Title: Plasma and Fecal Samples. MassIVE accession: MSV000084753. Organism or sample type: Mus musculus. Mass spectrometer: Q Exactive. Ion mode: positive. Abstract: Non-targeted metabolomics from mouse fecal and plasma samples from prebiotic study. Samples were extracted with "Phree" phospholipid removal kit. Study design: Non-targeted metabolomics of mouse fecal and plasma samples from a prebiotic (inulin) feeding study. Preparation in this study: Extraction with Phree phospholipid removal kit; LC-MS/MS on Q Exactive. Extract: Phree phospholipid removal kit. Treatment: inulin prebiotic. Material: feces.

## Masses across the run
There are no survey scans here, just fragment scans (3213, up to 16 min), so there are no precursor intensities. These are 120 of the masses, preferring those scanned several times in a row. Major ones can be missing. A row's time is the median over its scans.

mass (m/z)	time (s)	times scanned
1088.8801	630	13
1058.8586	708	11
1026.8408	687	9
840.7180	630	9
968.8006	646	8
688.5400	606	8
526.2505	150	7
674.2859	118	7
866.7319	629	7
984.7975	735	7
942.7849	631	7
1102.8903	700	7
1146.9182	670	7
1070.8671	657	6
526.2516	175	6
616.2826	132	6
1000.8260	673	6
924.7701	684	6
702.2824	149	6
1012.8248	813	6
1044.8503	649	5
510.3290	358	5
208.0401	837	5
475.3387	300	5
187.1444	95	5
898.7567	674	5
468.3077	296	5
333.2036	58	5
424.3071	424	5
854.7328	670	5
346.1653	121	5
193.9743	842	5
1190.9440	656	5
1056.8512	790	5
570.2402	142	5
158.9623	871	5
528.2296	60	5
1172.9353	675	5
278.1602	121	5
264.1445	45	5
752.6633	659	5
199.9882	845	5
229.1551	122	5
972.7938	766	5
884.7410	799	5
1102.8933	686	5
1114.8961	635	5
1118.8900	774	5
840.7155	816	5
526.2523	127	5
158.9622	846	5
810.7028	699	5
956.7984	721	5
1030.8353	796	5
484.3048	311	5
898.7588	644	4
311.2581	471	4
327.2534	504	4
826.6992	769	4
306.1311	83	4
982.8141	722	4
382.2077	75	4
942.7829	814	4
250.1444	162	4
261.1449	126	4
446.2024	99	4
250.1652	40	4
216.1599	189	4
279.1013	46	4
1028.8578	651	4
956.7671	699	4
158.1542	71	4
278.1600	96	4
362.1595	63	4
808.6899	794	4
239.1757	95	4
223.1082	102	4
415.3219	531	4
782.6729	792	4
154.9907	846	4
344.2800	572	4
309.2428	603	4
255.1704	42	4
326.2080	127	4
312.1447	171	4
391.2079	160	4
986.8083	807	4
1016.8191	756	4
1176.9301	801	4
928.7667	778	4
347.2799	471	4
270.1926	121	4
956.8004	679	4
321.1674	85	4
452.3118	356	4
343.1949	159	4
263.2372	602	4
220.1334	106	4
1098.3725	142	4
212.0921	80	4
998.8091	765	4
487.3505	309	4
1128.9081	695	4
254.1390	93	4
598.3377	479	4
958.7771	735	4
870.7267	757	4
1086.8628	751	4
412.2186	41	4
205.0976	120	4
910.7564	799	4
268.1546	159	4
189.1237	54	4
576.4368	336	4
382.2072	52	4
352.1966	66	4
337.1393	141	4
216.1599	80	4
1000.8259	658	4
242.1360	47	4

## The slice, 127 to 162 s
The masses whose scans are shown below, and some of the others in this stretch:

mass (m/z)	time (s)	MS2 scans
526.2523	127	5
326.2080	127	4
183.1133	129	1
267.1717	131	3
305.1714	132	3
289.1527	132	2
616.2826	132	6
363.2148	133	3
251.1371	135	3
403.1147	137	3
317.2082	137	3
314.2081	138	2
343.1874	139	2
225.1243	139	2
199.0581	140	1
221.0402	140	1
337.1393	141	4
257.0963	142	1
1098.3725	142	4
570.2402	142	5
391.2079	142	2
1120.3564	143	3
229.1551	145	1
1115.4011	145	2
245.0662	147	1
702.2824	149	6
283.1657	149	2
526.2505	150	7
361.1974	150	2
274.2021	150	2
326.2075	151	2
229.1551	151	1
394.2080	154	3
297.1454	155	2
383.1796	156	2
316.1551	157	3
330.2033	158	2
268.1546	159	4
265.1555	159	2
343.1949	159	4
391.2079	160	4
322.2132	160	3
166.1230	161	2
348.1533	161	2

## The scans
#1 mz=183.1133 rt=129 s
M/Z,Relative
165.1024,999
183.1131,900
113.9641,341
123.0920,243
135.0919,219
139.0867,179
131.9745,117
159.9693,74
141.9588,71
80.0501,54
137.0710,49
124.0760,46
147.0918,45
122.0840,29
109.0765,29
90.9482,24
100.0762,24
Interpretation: Ion formula C9H15N2O2+; adduct and structure open. A better scan would help confirm this. (p = 0.93).
Peak assignments:
  183.1131 C9H15N2O2+ precursor
  165.1024 C9H13N2O+
  147.0918 C9H11N2+
  139.0867 C7H11N2O+
  137.0710 C7H9N2O+
  135.0919 C8H11N2+
  124.0760 C7H10NO+
  123.0920 C7H11N2+
  80.0501 C5H6N+

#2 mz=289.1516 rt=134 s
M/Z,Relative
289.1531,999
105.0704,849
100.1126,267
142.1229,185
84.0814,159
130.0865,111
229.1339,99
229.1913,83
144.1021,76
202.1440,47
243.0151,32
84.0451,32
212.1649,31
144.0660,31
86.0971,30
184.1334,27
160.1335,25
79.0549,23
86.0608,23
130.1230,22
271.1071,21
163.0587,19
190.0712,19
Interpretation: Small ions: 130.0865 C6H12NO2+, 105.0704 C8H9+, 100.1126 C6H14N+, 84.0814 C5H10N+. Often a marker: 84.0814 (lysine or pipecolate immonium); isomers are possible. No formula scored well. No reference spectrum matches.

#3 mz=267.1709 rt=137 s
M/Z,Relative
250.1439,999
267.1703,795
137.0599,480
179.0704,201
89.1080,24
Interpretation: [M+H]+ of C14H22N2O3, probably COc1cc(CCC(=O)NCCCCN)ccc1O. (p = 0.72). Class: Phenols.
Peak assignments:
  267.1703 C14H23N2O3+ precursor
  250.1439 C14H20NO3+
  179.0704 C10H11O3+ (*C(=O)CCc1ccc(O)c(OC)c1)
  137.0599 C8H9O2+ (*Cc1ccc(O)c(OC)c1)
Chance of each structure for C14H22N2O3 [M+H]+:
  COc1cc(CCC(=O)NCCCCN)ccc1O: 72%
  none of these: 28%

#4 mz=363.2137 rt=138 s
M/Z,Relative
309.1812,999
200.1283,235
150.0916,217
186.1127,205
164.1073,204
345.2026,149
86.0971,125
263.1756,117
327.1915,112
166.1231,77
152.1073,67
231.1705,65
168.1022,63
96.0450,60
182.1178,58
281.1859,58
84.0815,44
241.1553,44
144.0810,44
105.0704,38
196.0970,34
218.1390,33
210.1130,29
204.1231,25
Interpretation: Likely formula C16H30N2O7 ([M+H]+, ion C16H31N2O7+). (p = 0.76).
Peak assignments:
  345.2026 C16H29N2O6+
  327.1915 C16H27N2O5+
  309.1812 C16H25N2O4+
  281.1859 C15H25N2O3+
  263.1756 C15H23N2O2+
  241.1553 C12H21N2O3+
  231.1705 C11H23N2O3+
  200.1283 C10H18NO3+
  186.1127 C9H16NO3+
  182.1178 C10H16NO2+
  168.1022 C9H14NO2+
  166.1231 C10H16NO+
  164.1073 C10H14NO+
  152.1073 C9H14NO+
  150.0916 C9H12NO+
  144.0810 C10H10N+
  96.0450 C5H6NO+
  86.0971 C5H12N+
  84.0815 C5H10N+

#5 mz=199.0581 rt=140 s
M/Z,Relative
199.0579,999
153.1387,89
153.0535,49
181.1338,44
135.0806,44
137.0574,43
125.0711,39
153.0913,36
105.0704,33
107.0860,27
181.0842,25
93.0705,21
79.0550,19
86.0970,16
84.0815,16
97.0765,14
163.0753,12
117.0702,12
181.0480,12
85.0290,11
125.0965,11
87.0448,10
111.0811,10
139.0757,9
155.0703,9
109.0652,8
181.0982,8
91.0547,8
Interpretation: Neutral losses: H2O to 181.0480, CH2O2 to 153.0535. Small ions: 87.0448 C4H7O2+, 85.0290 C4H5O2+. No formula scored well. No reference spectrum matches.

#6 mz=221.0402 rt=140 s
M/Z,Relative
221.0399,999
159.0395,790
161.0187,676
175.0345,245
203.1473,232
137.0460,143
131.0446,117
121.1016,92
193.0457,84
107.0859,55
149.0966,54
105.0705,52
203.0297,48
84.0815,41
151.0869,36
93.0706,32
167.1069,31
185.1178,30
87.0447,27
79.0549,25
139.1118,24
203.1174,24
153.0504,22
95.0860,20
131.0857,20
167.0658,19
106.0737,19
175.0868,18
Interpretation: Neutral losses: CO to 193.0457, CH2O2 to 175.0345, C2H4O2 to 161.0187. Small ions: 105.0705 C8H9+. Ranked ion formulas (unconfirmed): C8H14O3PS+, score 0.11. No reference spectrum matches.

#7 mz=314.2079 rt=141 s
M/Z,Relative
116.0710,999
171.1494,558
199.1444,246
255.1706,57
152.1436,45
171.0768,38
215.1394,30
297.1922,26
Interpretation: [M+H]+ of C15H27N3O4; a weak lead is Val-Val-Pro, CC(C)C(N)C(=O)NC(C(=O)N1CCCC1C(=O)O)C(C)C or something close to it. (p = 0.68). Class: Carboxylic acids and derivatives.
Peak assignments:
  255.1706 C13H23N2O3+
  199.1444 C10H19N2O2+
  171.1494 C9H19N2O+
  152.1436 C10H18N+
  116.0710 C5H10NO2+

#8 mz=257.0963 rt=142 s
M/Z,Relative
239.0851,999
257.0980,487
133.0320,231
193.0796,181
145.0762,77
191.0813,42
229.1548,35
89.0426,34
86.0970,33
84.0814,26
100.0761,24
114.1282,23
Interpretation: Neutral losses: H2O to 239.0851, CH2O2 + H2O to 193.0796. Ranked ion formulas (unconfirmed): C11H17N2O3S+, score 0.66. If right, neutral C11H16N2O3S, [M+H]+. If C11H17N2O3S+: peaks explained: 239.0851 C11H15N2O2S+, 193.0796 C10H13N2S+, 191.0813 C10H11N2O2+, 145.0762 C9H9N2+, 133.0320 C5H9O2S+. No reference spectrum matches.

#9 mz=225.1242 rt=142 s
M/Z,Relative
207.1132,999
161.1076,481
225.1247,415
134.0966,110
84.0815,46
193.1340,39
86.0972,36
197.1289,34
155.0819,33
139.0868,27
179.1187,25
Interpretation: Likely formula C11H16N2O3 ([M+H]+, ion C11H17N2O3+). A better scan would help confirm this. (p = 0.80).
Peak assignments:
  225.1247 C11H17N2O3+ precursor
  207.1132 C11H15N2O2+
  161.1076 C10H13N2+
  134.0966 C9H12N+
  84.0815 C5H10N+

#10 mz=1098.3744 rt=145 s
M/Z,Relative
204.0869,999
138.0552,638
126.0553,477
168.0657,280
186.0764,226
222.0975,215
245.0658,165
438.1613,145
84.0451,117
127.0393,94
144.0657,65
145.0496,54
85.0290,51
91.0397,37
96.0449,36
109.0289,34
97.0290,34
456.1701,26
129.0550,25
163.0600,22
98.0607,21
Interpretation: Small ions: 144.0657 C6H10NO3+, 127.0393 C6H7O3+, 126.0553 C6H8NO2+, 85.0290 C4H5O2+, 84.0451 C4H6NO+. No formula scored well. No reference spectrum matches.

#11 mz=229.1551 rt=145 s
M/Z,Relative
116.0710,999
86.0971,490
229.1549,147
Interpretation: Likely formula C11H20N2O3 ([M+H]+, ion C11H21N2O3+). (p = 0.99). Class: Carboxylic acids and derivatives.
Peak assignments:
  229.1549 C11H21N2O3+ precursor
  116.0710 C5H10NO2+
  86.0971 C5H12N+
Chance of each structure for C11H20N2O3 [M+H]+:
  H-Ile-Pro-OH, CCC(C)C(N)C(=O)N1CCCC1C(=O)O: 29%
  Leucylproline, CC(C)CC(N)C(=O)N1CCCC1C(=O)O: 17%
  none of these: 54%

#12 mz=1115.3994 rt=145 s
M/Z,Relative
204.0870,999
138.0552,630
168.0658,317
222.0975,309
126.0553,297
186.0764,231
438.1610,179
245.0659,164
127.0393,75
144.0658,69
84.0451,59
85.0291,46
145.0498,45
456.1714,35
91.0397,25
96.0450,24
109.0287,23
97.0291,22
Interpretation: Small ions: 144.0658 C6H10NO3+, 138.0552 C7H8NO2+, 127.0393 C6H7O3+, 126.0553 C6H8NO2+, 84.0451 C4H6NO+. No formula scored well. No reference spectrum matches.

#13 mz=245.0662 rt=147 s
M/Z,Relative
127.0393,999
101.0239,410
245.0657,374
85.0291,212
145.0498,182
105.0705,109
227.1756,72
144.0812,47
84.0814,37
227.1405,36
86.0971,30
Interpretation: Ion formula probably C10H13O7+. (p = 0.51).
Peak assignments:
  245.0657 C10H13O7+ precursor
  145.0498 C6H9O4+
  127.0393 C6H7O3+
  105.0705 C8H9+
  101.0239 C4H5O3+
  85.0291 C4H5O2+
Chance of each structure for C10H16O9 [M+H-2H2O]+:
  O=C(O)CCC(=O)OCC1OC(O)C(O)C(O)C1O: 26%
  O=C(O)CCC(=O)OC1C(O)C(O)OC(CO)C1O: 6%
  O=C(O)CCC(=O)OC1C(O)OC(CO)C(O)C1O: 4%
  none of these: 64%

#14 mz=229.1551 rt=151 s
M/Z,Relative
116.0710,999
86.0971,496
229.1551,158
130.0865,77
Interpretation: [M+H]+ of C11H20N2O3; a weak lead is H-Ile-Pro-OH, CCC(C)C(N)C(=O)N1CCCC1C(=O)O or something close to it. (p = 0.51). Class: Carboxylic acids and derivatives.
Peak assignments:
  229.1551 C11H21N2O3+ precursor
  130.0865 C6H12NO2+
  116.0710 C5H10NO2+
  86.0971 C5H12N+
Chance of each structure for C11H20N2O3 [M+H]+:
  H-Ile-Pro-OH, CCC(C)C(N)C(=O)N1CCCC1C(=O)O: 18%
  Leucylproline, CC(C)CC(N)C(=O)N1CCCC1C(=O)O: 14%
  none of these: 68%

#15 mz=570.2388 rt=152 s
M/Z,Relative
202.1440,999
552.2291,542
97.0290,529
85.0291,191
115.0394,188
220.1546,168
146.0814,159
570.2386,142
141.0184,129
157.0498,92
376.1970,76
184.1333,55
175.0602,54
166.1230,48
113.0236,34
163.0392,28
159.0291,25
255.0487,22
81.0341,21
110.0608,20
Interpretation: Likely formula C23H39NO15 ([M+H]+, ion C23H40NO15+). (p = 0.78). Class: Organooxygen compounds.
Peak assignments:
  570.2386 C23H40NO15+ precursor
  552.2291 C23H38NO14+
  376.1970 C17H30NO8+
  220.1546 C10H22NO4+
  202.1440 C10H20NO3+
  184.1333 C10H18NO2+
  175.0602 C7H11O5+
  166.1230 C10H16NO+
  157.0498 C7H9O4+
  146.0814 C6H12NO3+
  141.0184 C6H5O4+
  115.0394 C5H7O3+
  97.0290 C5H5O2+
  85.0291 C4H5O2+

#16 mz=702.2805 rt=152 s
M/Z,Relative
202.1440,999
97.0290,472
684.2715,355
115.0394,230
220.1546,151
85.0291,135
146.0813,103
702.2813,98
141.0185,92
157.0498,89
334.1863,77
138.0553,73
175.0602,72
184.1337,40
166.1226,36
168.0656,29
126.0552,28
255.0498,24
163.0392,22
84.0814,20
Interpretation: Likely formula C28H47NO19 ([M+H]+, ion C28H48NO19+). (p = 0.86). Class: Organooxygen compounds.
Peak assignments:
  702.2813 C28H48NO19+ precursor
  684.2715 C28H46NO18+
  334.1863 C15H28NO7+
  220.1546 C10H22NO4+
  202.1440 C10H20NO3+
  175.0602 C7H11O5+
  157.0498 C7H9O4+
  146.0813 C6H12NO3+
  141.0185 C6H5O4+
  138.0553 C7H8NO2+
  115.0394 C5H7O3+
  97.0290 C5H5O2+
  85.0291 C4H5O2+

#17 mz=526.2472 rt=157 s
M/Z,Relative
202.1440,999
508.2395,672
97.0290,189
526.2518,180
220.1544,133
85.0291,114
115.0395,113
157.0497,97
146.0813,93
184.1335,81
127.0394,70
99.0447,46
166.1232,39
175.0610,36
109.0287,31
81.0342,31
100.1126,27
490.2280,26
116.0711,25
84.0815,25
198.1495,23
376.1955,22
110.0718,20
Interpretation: Small ions: 146.0813 C6H12NO3+, 127.0394 C6H7O3+, 115.0395 C5H7O3+, 97.0290 C5H5O2+, 85.0291 C4H5O2+. Ranked ion formulas (unconfirmed): C22H40NO13+, score 0.49; C26H40NO8S+, score 0.47. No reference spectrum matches.

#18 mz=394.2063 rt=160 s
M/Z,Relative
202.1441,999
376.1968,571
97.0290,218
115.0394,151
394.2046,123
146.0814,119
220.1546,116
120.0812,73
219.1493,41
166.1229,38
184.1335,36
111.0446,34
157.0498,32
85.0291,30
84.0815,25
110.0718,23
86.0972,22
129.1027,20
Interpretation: Best formula C17H31NO9 as [M+H]+; not identified further.
Peak assignments:
  394.2046 C17H32NO9+ precursor
  376.1968 C17H30NO8+
  220.1546 C10H22NO4+
  202.1441 C10H20NO3+
  146.0814 C6H12NO3+
  120.0812 C8H10N+
  115.0394 C5H7O3+
  97.0290 C5H5O2+

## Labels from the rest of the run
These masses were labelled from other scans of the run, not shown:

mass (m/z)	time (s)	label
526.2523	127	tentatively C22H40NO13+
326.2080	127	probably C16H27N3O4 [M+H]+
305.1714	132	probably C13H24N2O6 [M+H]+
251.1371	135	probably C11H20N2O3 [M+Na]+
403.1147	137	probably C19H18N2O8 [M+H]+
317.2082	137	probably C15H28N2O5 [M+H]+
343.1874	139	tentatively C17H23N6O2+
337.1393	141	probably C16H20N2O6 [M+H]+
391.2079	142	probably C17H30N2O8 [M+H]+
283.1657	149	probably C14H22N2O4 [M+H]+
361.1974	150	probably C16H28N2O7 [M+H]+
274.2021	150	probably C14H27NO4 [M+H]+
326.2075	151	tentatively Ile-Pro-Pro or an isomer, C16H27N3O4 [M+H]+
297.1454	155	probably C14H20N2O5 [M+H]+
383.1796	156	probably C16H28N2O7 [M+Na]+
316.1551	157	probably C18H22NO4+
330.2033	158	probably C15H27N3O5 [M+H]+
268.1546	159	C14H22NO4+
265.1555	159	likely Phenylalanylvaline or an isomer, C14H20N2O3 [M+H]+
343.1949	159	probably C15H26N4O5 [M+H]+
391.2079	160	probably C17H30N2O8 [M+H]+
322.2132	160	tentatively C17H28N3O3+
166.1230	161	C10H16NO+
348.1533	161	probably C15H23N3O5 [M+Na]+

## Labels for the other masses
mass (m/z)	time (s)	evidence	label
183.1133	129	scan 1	probably C9H15N2O2+
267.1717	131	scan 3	likely COc1cc(CCC(=O)NCCCCN)ccc1O, C14H22N2O3 [M+H]+
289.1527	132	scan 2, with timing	probably [M+Na]+ of the molecule that gives 267.1717 (likely COc1cc(CCC(=O)NCCCCN)ccc1O)
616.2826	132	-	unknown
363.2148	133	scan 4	probably C16H30N2O7 [M+H]+
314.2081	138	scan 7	tentatively Val-Val-Pro or an isomer, C15H27N3O4 [M+H]+
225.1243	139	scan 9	probably C11H16N2O3 [M+H]+
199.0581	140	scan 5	unknown
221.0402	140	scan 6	unknown
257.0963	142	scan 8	unknown
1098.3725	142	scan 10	unknown
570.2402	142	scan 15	probably C23H39NO15 [M+H]+
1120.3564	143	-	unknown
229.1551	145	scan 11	probably C11H20N2O3 [M+H]+
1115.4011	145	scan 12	unknown
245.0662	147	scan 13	tentatively C10H13O7+
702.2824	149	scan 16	probably C28H47NO19 [M+H]+
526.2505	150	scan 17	unknown
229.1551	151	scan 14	tentatively H-Ile-Pro-OH or an isomer, C11H20N2O3 [M+H]+
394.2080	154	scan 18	probably C17H31NO9 [M+H]+

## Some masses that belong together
- At 131 s, 2 masses probably come from one molecule, likely COc1cc(CCC(=O)NCCCCN)ccc1O (C14H22N2O3): 267.1717 [M+H]+ and 289.1527 [M+Na]+.